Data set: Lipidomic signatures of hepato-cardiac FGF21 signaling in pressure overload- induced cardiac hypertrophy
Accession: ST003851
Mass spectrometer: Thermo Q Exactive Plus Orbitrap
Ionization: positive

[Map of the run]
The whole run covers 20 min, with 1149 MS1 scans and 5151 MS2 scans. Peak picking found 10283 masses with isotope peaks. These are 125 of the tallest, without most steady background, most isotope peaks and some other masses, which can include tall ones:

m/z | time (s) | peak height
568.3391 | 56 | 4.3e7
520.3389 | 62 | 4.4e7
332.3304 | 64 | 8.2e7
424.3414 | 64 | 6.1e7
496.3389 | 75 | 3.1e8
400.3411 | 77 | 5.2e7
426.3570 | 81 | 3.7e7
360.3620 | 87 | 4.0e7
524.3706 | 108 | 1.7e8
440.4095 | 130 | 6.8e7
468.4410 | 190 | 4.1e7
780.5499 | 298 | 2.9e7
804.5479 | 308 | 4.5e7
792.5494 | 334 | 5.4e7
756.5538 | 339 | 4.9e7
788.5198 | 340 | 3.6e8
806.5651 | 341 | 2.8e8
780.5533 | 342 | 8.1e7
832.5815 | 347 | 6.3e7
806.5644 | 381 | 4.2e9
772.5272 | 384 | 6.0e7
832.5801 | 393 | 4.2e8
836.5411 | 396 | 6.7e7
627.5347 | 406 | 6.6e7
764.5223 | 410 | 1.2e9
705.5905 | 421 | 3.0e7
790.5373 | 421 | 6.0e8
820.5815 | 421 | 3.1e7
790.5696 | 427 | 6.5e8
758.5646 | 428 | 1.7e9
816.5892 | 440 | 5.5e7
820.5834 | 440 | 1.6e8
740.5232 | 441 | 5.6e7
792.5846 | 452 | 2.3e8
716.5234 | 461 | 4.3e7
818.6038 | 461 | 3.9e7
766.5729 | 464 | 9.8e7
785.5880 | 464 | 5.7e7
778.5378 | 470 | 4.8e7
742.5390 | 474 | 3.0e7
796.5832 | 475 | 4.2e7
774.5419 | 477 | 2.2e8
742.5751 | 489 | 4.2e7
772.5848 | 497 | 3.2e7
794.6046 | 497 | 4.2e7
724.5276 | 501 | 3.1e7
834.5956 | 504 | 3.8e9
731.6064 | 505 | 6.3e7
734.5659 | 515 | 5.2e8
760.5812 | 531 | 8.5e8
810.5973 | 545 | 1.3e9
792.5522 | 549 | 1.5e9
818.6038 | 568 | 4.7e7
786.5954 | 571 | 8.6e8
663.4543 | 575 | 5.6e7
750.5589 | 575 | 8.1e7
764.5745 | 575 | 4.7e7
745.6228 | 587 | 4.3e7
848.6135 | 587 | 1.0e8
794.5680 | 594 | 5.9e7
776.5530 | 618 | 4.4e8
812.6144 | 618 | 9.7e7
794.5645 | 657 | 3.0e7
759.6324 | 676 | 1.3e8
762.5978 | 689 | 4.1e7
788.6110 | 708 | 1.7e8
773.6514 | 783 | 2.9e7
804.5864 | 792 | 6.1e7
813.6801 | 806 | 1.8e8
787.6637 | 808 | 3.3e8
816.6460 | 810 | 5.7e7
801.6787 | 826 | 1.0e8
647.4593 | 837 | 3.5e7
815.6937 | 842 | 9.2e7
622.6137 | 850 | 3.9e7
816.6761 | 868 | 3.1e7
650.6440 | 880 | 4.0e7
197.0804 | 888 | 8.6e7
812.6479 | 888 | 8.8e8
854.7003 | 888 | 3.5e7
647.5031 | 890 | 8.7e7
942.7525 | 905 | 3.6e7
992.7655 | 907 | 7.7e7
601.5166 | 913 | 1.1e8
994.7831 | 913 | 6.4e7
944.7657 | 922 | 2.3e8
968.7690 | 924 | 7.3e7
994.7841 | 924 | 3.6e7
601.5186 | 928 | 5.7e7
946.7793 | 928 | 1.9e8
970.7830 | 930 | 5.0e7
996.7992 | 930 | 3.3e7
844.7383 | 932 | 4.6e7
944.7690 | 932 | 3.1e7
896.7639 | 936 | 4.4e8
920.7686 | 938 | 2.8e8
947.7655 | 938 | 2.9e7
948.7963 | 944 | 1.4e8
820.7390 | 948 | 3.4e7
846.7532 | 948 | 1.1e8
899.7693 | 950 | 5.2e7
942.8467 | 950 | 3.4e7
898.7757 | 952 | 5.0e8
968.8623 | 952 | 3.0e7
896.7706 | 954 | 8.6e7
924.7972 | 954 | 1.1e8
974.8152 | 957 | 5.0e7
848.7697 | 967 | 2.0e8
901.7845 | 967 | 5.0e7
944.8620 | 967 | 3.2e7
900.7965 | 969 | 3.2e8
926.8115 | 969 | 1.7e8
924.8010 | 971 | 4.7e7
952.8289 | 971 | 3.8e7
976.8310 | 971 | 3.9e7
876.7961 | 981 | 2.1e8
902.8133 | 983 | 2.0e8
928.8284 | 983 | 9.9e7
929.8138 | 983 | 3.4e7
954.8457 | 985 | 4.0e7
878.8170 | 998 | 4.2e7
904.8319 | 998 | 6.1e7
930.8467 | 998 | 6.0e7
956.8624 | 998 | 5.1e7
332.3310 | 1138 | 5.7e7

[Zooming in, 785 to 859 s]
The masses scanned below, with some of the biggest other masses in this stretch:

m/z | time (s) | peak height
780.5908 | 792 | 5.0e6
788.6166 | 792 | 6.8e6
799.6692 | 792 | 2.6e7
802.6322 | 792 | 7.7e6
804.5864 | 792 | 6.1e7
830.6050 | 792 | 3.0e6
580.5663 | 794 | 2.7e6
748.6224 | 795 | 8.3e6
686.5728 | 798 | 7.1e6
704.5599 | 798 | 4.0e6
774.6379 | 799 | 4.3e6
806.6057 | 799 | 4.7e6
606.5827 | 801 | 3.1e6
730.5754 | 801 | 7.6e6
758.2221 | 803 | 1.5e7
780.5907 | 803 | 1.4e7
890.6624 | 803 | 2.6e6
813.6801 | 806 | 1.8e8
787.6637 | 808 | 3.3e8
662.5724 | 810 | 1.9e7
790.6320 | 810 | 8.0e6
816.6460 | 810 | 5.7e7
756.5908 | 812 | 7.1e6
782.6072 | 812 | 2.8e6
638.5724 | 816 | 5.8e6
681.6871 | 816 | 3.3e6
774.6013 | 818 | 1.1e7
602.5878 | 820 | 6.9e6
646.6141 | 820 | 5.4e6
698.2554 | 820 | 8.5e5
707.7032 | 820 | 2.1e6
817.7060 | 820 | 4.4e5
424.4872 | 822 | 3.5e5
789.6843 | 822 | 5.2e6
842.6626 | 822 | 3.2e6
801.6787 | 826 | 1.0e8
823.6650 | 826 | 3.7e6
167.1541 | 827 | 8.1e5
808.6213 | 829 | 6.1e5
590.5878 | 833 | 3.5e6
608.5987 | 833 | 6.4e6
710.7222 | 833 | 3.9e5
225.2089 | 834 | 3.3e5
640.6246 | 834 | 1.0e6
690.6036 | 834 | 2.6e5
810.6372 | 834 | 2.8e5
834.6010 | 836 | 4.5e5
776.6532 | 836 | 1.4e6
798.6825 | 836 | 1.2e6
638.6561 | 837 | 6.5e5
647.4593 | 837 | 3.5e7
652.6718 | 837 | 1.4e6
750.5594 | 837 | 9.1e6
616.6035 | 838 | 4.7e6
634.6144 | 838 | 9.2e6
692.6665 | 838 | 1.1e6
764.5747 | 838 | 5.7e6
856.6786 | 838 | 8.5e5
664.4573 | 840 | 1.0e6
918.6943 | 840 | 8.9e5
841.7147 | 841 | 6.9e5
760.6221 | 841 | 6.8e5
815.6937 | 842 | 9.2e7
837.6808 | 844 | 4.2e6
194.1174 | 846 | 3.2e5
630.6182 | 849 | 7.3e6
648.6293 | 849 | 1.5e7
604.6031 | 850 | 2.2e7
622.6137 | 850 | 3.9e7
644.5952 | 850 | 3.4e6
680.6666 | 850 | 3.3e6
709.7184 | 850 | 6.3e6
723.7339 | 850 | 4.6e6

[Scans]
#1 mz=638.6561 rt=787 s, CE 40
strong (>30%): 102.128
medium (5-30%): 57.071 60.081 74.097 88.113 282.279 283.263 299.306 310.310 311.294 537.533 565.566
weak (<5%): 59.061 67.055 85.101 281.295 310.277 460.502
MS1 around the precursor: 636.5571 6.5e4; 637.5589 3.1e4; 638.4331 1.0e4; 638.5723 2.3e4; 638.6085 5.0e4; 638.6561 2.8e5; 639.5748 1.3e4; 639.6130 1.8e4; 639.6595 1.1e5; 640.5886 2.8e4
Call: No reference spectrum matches. Tentative formulas, best first: C45H84N+ 0.17. Fragments with one fitting formula: 102.128 C6H16N+, 88.113 C5H14N+, 74.097 C4H12N+, 60.081 C3H10N+, 57.071 C4H9+.

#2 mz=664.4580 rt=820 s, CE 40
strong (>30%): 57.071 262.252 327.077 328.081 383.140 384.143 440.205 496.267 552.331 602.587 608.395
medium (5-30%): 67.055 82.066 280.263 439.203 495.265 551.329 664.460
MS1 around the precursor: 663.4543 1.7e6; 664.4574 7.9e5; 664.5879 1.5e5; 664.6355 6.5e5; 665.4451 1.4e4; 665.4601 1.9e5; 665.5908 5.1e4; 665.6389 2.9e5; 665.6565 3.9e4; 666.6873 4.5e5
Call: The ion is C42H64O4P+. The selected precursor is its M+1 isotope peak. The spectrum may be mixed.

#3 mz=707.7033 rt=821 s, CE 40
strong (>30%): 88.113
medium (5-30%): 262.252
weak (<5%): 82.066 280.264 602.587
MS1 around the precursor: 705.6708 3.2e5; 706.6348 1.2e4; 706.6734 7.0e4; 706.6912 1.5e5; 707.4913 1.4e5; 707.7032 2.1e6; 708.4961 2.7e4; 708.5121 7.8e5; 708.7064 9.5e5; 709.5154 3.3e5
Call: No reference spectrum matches. Tentative formulas, best first: C45H91N2O3+ 0.32. Fragments with one fitting formula: 88.113 C5H14N+.

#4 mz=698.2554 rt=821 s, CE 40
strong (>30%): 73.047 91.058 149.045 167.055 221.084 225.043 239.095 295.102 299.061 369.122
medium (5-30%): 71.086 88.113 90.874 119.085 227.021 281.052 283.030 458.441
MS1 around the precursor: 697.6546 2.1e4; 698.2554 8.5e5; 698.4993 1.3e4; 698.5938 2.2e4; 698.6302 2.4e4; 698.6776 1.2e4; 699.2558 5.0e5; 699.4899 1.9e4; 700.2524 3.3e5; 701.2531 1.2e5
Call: Likely siloxane background ion. (p = 0.95)

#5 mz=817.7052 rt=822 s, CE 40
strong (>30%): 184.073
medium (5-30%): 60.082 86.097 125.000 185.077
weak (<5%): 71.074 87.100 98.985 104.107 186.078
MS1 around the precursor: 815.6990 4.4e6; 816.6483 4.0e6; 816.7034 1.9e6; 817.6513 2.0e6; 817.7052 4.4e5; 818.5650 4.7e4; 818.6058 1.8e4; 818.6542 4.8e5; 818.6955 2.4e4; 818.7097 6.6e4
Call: Tentatively the lipid SM 42:1;O2 (C47H95N2O6P, [M+H]+). The selected precursor is its M+2 isotope peak. (p = 0.68) The spectrum may be mixed.

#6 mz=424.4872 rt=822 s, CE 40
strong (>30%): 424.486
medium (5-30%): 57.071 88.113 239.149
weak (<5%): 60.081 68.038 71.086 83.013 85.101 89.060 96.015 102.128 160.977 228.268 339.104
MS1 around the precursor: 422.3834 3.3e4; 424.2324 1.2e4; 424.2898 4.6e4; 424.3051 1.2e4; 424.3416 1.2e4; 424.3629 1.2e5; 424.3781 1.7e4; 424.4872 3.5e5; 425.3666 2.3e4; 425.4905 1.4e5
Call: Tentative composition C29H62N+. (p = 0.75) Likely class: Organonitrogen compounds. This scan alone may not settle the call.

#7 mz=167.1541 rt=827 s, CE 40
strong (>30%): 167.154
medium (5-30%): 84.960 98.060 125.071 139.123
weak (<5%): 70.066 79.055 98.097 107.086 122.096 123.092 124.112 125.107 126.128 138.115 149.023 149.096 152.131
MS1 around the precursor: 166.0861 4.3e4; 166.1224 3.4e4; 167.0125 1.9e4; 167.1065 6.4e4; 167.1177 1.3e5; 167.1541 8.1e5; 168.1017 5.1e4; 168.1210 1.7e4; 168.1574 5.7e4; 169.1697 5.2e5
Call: Assigned product ions: 139.123 C8H15N2+, 125.107 C7H13N2+. Tentative composition C10H19N2+.

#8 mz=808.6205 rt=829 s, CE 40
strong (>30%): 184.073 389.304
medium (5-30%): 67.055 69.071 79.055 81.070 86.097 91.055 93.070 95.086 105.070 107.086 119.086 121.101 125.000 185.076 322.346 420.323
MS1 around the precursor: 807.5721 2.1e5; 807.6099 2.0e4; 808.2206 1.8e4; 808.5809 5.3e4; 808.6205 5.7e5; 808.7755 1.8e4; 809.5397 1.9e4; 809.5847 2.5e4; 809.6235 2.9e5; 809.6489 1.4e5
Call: Assigned product ions: 420.323 C22H47NO4P+, 184.073 C5H15NO4P+, 81.070 C6H9+, 67.055 C5H7+. The ion is C47H87NO7P+. (p = 0.97) Likely class: Glycerophospholipids.

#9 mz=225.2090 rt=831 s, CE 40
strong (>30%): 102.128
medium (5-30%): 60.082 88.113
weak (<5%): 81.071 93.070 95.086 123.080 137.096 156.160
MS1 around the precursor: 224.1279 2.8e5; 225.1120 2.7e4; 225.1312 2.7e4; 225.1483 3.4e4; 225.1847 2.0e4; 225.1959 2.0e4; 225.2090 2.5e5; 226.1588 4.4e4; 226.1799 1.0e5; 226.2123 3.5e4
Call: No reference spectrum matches. No formula scored well. Fragments with one fitting formula: 102.128 C6H16N+, 88.113 C5H14N+, 60.082 C3H10N+.

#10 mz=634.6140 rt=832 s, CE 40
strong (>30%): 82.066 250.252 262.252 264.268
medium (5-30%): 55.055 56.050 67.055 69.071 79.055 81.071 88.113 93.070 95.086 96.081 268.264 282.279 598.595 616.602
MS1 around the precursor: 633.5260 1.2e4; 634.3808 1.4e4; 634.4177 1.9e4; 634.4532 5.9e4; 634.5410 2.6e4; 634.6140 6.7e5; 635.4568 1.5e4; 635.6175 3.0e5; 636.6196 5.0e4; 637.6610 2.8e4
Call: Fragment formulas: 264.268 C18H34N+, 250.252 C17H32N+. [M+H]+ of Cer 41:2;O2, C41H79NO3 (rule-based lipid annotation).

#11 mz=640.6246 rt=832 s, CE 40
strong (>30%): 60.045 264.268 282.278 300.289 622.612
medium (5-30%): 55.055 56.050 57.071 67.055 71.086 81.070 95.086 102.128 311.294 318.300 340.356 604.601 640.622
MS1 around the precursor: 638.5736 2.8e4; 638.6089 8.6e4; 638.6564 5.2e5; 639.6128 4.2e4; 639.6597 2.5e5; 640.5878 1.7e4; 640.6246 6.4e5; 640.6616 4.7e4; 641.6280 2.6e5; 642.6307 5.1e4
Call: Assigned product ions: 622.612 C40H80NO3+, 282.278 C18H36NO+, 264.268 C18H34N+, 60.045 C2H6NO+. Tentatively the lipid Cer 40:0;O3 (C40H81NO4, [M+H]+). (p = 0.61)

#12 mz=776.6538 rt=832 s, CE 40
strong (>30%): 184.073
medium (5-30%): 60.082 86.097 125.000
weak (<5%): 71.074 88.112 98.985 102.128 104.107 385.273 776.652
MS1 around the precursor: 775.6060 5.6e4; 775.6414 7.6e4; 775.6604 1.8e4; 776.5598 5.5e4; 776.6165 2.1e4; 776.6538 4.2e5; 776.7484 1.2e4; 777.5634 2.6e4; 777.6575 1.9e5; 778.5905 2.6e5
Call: Assigned ions: 184.073 C5H15NO4P+, 86.097 C5H12N+. Level 3: PC O-36:0 | C44H90NO7P | [M+H]+. Sum composition; the individual chains are not resolved.

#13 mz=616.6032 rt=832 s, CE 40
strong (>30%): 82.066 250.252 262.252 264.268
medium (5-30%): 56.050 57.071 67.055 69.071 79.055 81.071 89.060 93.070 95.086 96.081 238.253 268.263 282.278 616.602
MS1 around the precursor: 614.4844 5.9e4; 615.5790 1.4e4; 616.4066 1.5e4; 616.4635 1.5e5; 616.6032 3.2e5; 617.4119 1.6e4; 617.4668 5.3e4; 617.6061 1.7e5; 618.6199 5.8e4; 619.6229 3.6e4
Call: Appears at about the same time as scan 10, and together they fit one molecule, C41H79NO3, as [M+H]+ there and [M+H-H2O]+ here. That would make the ion C41H78NO2+.

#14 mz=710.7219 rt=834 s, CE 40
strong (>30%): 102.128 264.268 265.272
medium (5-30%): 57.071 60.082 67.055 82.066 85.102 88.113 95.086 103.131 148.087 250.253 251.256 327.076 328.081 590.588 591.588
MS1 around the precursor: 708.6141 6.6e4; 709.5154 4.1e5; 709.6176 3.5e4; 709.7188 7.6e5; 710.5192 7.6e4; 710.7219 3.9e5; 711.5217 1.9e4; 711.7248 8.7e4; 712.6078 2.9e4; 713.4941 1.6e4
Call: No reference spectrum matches. No formula scored well. Fragments with one fitting formula: 102.128 C6H16N+, 88.113 C5H14N+, 85.102 C6H13+, 82.066 C5H8N+, 60.082 C3H10N+.

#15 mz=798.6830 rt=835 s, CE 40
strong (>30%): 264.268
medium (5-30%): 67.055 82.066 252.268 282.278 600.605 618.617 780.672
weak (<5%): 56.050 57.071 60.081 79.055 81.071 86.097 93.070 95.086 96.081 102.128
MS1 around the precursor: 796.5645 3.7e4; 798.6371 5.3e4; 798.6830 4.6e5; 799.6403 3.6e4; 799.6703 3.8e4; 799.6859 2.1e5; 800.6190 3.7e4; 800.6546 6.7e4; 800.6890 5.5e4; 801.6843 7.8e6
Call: Assigned product ions: 780.672 C47H90NO7+, 618.617 C41H80NO2+, 282.278 C18H36NO+, 264.268 C18H34N+, 252.268 C17H34N+, 82.066 C5H8N+. hexosylceramide; HexCer 18:1;O2/23:0; C47H91NO8; [M+H]+.

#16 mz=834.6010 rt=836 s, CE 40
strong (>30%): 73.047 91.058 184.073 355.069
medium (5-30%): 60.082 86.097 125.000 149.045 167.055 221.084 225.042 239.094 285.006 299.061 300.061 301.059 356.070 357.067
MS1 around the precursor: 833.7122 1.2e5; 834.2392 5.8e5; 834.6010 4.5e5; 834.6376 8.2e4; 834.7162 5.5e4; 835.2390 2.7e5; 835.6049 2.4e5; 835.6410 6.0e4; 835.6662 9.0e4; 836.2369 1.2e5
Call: Fragments: 184.073 C5H15NO4P+, 149.045 C5H9O5+, 125.000 C2H6O4P+, 86.097 C5H12N+, 60.082 C3H10N+. Probably PC 40:6, C48H84NO8P, as [M+H]+. The spectrum may be mixed.

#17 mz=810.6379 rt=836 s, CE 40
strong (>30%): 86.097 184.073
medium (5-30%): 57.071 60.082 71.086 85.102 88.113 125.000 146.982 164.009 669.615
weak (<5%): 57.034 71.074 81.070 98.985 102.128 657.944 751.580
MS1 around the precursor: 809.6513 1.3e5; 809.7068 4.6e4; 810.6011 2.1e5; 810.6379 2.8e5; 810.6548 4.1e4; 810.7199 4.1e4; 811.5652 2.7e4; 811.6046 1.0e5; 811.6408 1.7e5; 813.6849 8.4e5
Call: Tentative composition C47H89NO7P+. This scan alone may not settle the call. (p = 0.71) The spectrum may be mixed.

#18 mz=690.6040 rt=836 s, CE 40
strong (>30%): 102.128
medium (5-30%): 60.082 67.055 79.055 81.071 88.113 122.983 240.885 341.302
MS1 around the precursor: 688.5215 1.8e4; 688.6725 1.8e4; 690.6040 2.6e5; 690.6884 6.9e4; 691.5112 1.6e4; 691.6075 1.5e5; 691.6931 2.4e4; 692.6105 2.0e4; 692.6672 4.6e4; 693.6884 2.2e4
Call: Tentative composition C43H80NO5+. This scan alone may not settle the call. (p = 0.72)

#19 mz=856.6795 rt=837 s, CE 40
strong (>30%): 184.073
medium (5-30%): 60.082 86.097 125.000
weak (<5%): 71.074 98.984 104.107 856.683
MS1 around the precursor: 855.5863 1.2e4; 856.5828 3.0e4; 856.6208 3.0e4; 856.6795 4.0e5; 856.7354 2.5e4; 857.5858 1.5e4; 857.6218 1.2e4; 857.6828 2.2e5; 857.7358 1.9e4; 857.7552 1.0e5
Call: Peaks explained: 184.073 C5H15NO4P+, 125.000 C2H6O4P+, 86.097 C5H12N+, 60.082 C3H10N+. The ion is C49H95NO8P+. (p = 0.99) Likely class: Glycerophospholipids.

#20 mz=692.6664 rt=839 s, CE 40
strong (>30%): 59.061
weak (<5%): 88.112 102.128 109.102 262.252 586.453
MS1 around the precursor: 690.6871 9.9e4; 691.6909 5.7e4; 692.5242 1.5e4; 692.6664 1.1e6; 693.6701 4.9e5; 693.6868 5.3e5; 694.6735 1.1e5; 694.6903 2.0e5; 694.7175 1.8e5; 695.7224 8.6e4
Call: Assigned product ions: 102.128 C6H16N+, 59.061 C2H7N2+. Best formula C43H85N3O3 as [M+H]+; not identified further.

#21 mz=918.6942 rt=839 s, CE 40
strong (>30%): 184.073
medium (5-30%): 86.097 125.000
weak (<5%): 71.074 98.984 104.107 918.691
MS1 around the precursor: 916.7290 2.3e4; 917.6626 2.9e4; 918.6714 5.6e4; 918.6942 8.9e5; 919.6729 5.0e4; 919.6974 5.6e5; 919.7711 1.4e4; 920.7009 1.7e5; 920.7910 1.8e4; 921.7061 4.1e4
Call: Fragment formulas: 184.073 C5H15NO4P+, 125.000 C2H6O4P+, 98.984 H4O4P+, 86.097 C5H12N+. [M+H]+ of PC 46:6, C54H96NO8P (rule-based lipid annotation). Only the total of carbons and double bonds is known.

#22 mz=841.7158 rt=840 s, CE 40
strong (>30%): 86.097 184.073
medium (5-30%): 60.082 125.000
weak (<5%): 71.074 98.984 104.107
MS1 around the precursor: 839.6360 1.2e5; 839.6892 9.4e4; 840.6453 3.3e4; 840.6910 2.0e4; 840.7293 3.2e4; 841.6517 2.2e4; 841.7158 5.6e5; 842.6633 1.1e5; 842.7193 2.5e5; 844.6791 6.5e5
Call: Peaks explained: 184.073 C5H15NO4P+, 125.000 C2H6O4P+, 86.097 C5H12N+, 60.082 C3H10N+. Level 3: SM 44:2;O2 | C49H97N2O6P | [M+H]+.

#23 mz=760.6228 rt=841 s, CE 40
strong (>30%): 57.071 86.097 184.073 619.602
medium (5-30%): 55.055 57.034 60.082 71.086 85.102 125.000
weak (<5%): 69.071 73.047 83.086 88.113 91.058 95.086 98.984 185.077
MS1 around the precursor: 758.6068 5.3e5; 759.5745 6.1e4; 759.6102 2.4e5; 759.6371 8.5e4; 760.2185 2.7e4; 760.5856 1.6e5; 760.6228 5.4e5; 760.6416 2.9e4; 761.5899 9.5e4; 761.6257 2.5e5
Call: Assigned product ions: 619.602 C41H79O3+, 184.073 C5H15NO4P+, 86.097 C5H12N+, 57.071 C4H9+. The ion is C43H87NO7P+. (p = 0.98) Likely class: Glycerophospholipids.

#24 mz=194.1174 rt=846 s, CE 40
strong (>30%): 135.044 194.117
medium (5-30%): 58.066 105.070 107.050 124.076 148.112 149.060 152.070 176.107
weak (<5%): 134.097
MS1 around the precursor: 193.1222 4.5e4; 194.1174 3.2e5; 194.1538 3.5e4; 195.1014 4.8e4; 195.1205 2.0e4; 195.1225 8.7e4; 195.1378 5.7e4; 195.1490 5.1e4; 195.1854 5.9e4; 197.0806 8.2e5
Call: Fragment formulas: 176.107 C11H14NO+, 148.112 C10H14N+, 135.044 C8H7O2+, 58.066 C3H8N+. Tentatively (4-carboxyphenyl)methyl-trimethylazanium, C[N+](C)(C)Cc1ccc(C(=O)O)cc1 (C11H16NO2, [M]+). (p = 0.55).
Structure candidates for C11H16NO2 [M]+, most likely first: (4-carboxyphenyl)methyl-trimethylazanium, C[N+](C)(C)Cc1ccc(C(=O)O)cc1 0.55 | (3-carboxyphenyl)methyl-trimethylazanium, C[N+](C)(C)Cc1cccc(C(=O)O)c1 0.06 | other 0.39

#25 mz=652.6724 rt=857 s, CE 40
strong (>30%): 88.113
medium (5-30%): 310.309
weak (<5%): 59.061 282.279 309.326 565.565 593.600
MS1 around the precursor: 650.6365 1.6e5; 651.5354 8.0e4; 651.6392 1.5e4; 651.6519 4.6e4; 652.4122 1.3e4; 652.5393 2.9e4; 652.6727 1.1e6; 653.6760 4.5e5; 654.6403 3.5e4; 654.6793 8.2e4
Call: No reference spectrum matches. Tentative formulas, best first: C46H86N+ 0.30. Fragments with one fitting formula: 88.113 C5H14N+.

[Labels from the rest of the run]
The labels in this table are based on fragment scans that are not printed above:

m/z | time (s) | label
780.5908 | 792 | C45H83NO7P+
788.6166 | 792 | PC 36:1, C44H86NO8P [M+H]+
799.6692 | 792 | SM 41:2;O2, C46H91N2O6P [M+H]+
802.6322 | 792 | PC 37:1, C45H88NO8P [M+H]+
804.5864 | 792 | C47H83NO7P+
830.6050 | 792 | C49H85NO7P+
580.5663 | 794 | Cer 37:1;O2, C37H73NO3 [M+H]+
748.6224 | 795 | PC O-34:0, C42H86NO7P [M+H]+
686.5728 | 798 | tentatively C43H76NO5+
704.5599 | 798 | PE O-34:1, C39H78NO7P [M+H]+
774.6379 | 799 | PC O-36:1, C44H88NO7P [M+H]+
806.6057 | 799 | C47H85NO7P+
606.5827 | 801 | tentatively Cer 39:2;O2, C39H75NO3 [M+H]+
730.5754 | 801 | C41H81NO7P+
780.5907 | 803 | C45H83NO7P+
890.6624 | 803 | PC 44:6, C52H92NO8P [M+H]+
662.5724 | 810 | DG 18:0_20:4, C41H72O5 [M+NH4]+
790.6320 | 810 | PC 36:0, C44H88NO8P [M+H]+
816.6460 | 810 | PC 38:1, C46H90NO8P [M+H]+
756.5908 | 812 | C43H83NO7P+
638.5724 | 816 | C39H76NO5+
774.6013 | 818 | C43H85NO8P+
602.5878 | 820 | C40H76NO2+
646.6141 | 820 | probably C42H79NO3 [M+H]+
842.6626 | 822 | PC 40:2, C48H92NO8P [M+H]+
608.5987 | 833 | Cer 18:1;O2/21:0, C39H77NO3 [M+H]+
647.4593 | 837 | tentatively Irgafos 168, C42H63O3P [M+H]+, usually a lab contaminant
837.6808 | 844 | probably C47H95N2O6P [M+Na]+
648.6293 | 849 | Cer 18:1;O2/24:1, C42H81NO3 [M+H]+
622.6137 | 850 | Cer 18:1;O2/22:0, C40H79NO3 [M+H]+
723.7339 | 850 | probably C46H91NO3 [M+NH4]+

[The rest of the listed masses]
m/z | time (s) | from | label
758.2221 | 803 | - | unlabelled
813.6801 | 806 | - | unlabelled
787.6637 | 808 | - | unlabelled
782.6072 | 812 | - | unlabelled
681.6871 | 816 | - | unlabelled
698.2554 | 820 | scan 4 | probably a siloxane background ion
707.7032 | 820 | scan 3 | unlabelled
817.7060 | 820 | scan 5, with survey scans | probably an isotope peak of 816.7028
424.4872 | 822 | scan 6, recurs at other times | tentatively C29H62N+ (perhaps background, or a peak's tail)
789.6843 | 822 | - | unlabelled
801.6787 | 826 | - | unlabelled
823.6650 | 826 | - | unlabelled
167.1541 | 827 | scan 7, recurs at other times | tentatively C10H19N2+ (perhaps background, or a peak's tail)
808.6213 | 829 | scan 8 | C47H87NO7P+
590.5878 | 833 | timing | probably [M+H-H2O]+ of the molecule that gives 608.5987 (Cer 18:1;O2/21:0)
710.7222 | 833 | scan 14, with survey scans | probably an isotope peak of 709.7189
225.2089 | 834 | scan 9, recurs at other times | unlabelled (perhaps background, or a peak's tail)
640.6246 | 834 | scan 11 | tentatively Cer 40:0;O3, C40H81NO4 [M+H]+
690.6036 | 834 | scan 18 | tentatively C43H80NO5+
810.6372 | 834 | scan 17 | tentatively C47H89NO7P+ (the spectrum may be mixed)
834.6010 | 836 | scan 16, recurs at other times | likely PC 40:6, C48H84NO8P [M+H]+ (the spectrum may be mixed) (perhaps background, or a peak's tail)
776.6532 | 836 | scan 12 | PC O-36:0, C44H90NO7P [M+H]+
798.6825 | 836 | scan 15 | HexCer 18:1;O2/23:0, C47H91NO8 [M+H]+
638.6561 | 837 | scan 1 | unlabelled
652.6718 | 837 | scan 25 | unlabelled
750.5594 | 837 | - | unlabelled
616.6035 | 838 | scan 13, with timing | probably [M+H-H2O]+ of the molecule that gives 634.6144 (Cer 41:2;O2)
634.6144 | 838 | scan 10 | Cer 41:2;O2, C41H79NO3 [M+H]+
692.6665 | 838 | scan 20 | probably C43H85N3O3 [M+H]+
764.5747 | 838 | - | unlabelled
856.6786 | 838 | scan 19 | C49H95NO8P+
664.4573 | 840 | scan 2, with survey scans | probably an isotope peak of 663.4541
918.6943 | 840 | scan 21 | PC 46:6, C54H96NO8P [M+H]+
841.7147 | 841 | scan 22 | SM 44:2;O2, C49H97N2O6P [M+H]+
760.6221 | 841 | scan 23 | C43H87NO7P+
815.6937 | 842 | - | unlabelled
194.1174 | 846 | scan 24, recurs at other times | tentatively (4-carboxyphenyl)methyl-trimethylazanium, C11H16NO2 [M]+, usually a lab contaminant (perhaps background, or a peak's tail)
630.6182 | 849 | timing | probably [M+H-H2O]+ of the molecule that gives 648.6293 (Cer 18:1;O2/24:1)
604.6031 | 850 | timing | probably [M+H-H2O]+ of the molecule that gives 622.6137 (Cer 18:1;O2/22:0)
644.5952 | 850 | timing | probably [M+Na]+ of the molecule that gives 622.6137 (Cer 18:1;O2/22:0)
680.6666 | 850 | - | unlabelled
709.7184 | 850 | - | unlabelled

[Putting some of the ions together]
- At 833 s, 2 masses probably come from one molecule, Cer 18:1;O2/21:0 (C39H77NO3): 608.5987 [M+H]+ and 590.5878 [M+H-H2O]+.
- At 838 s, 2 masses probably come from one molecule, Cer 41:2;O2 (C41H79NO3): 634.6144 [M+H]+ and 616.6035 [M+H-H2O]+.
- At 849 s, 2 masses probably come from one molecule, Cer 18:1;O2/24:1 (C42H81NO3): 648.6293 [M+H]+ and 630.6182 [M+H-H2O]+.
- At 850 s, 3 masses probably come from one molecule, Cer 18:1;O2/22:0 (C40H79NO3): 622.6137 [M+H]+, 644.5952 [M+Na]+ and 604.6031 [M+H-H2O]+.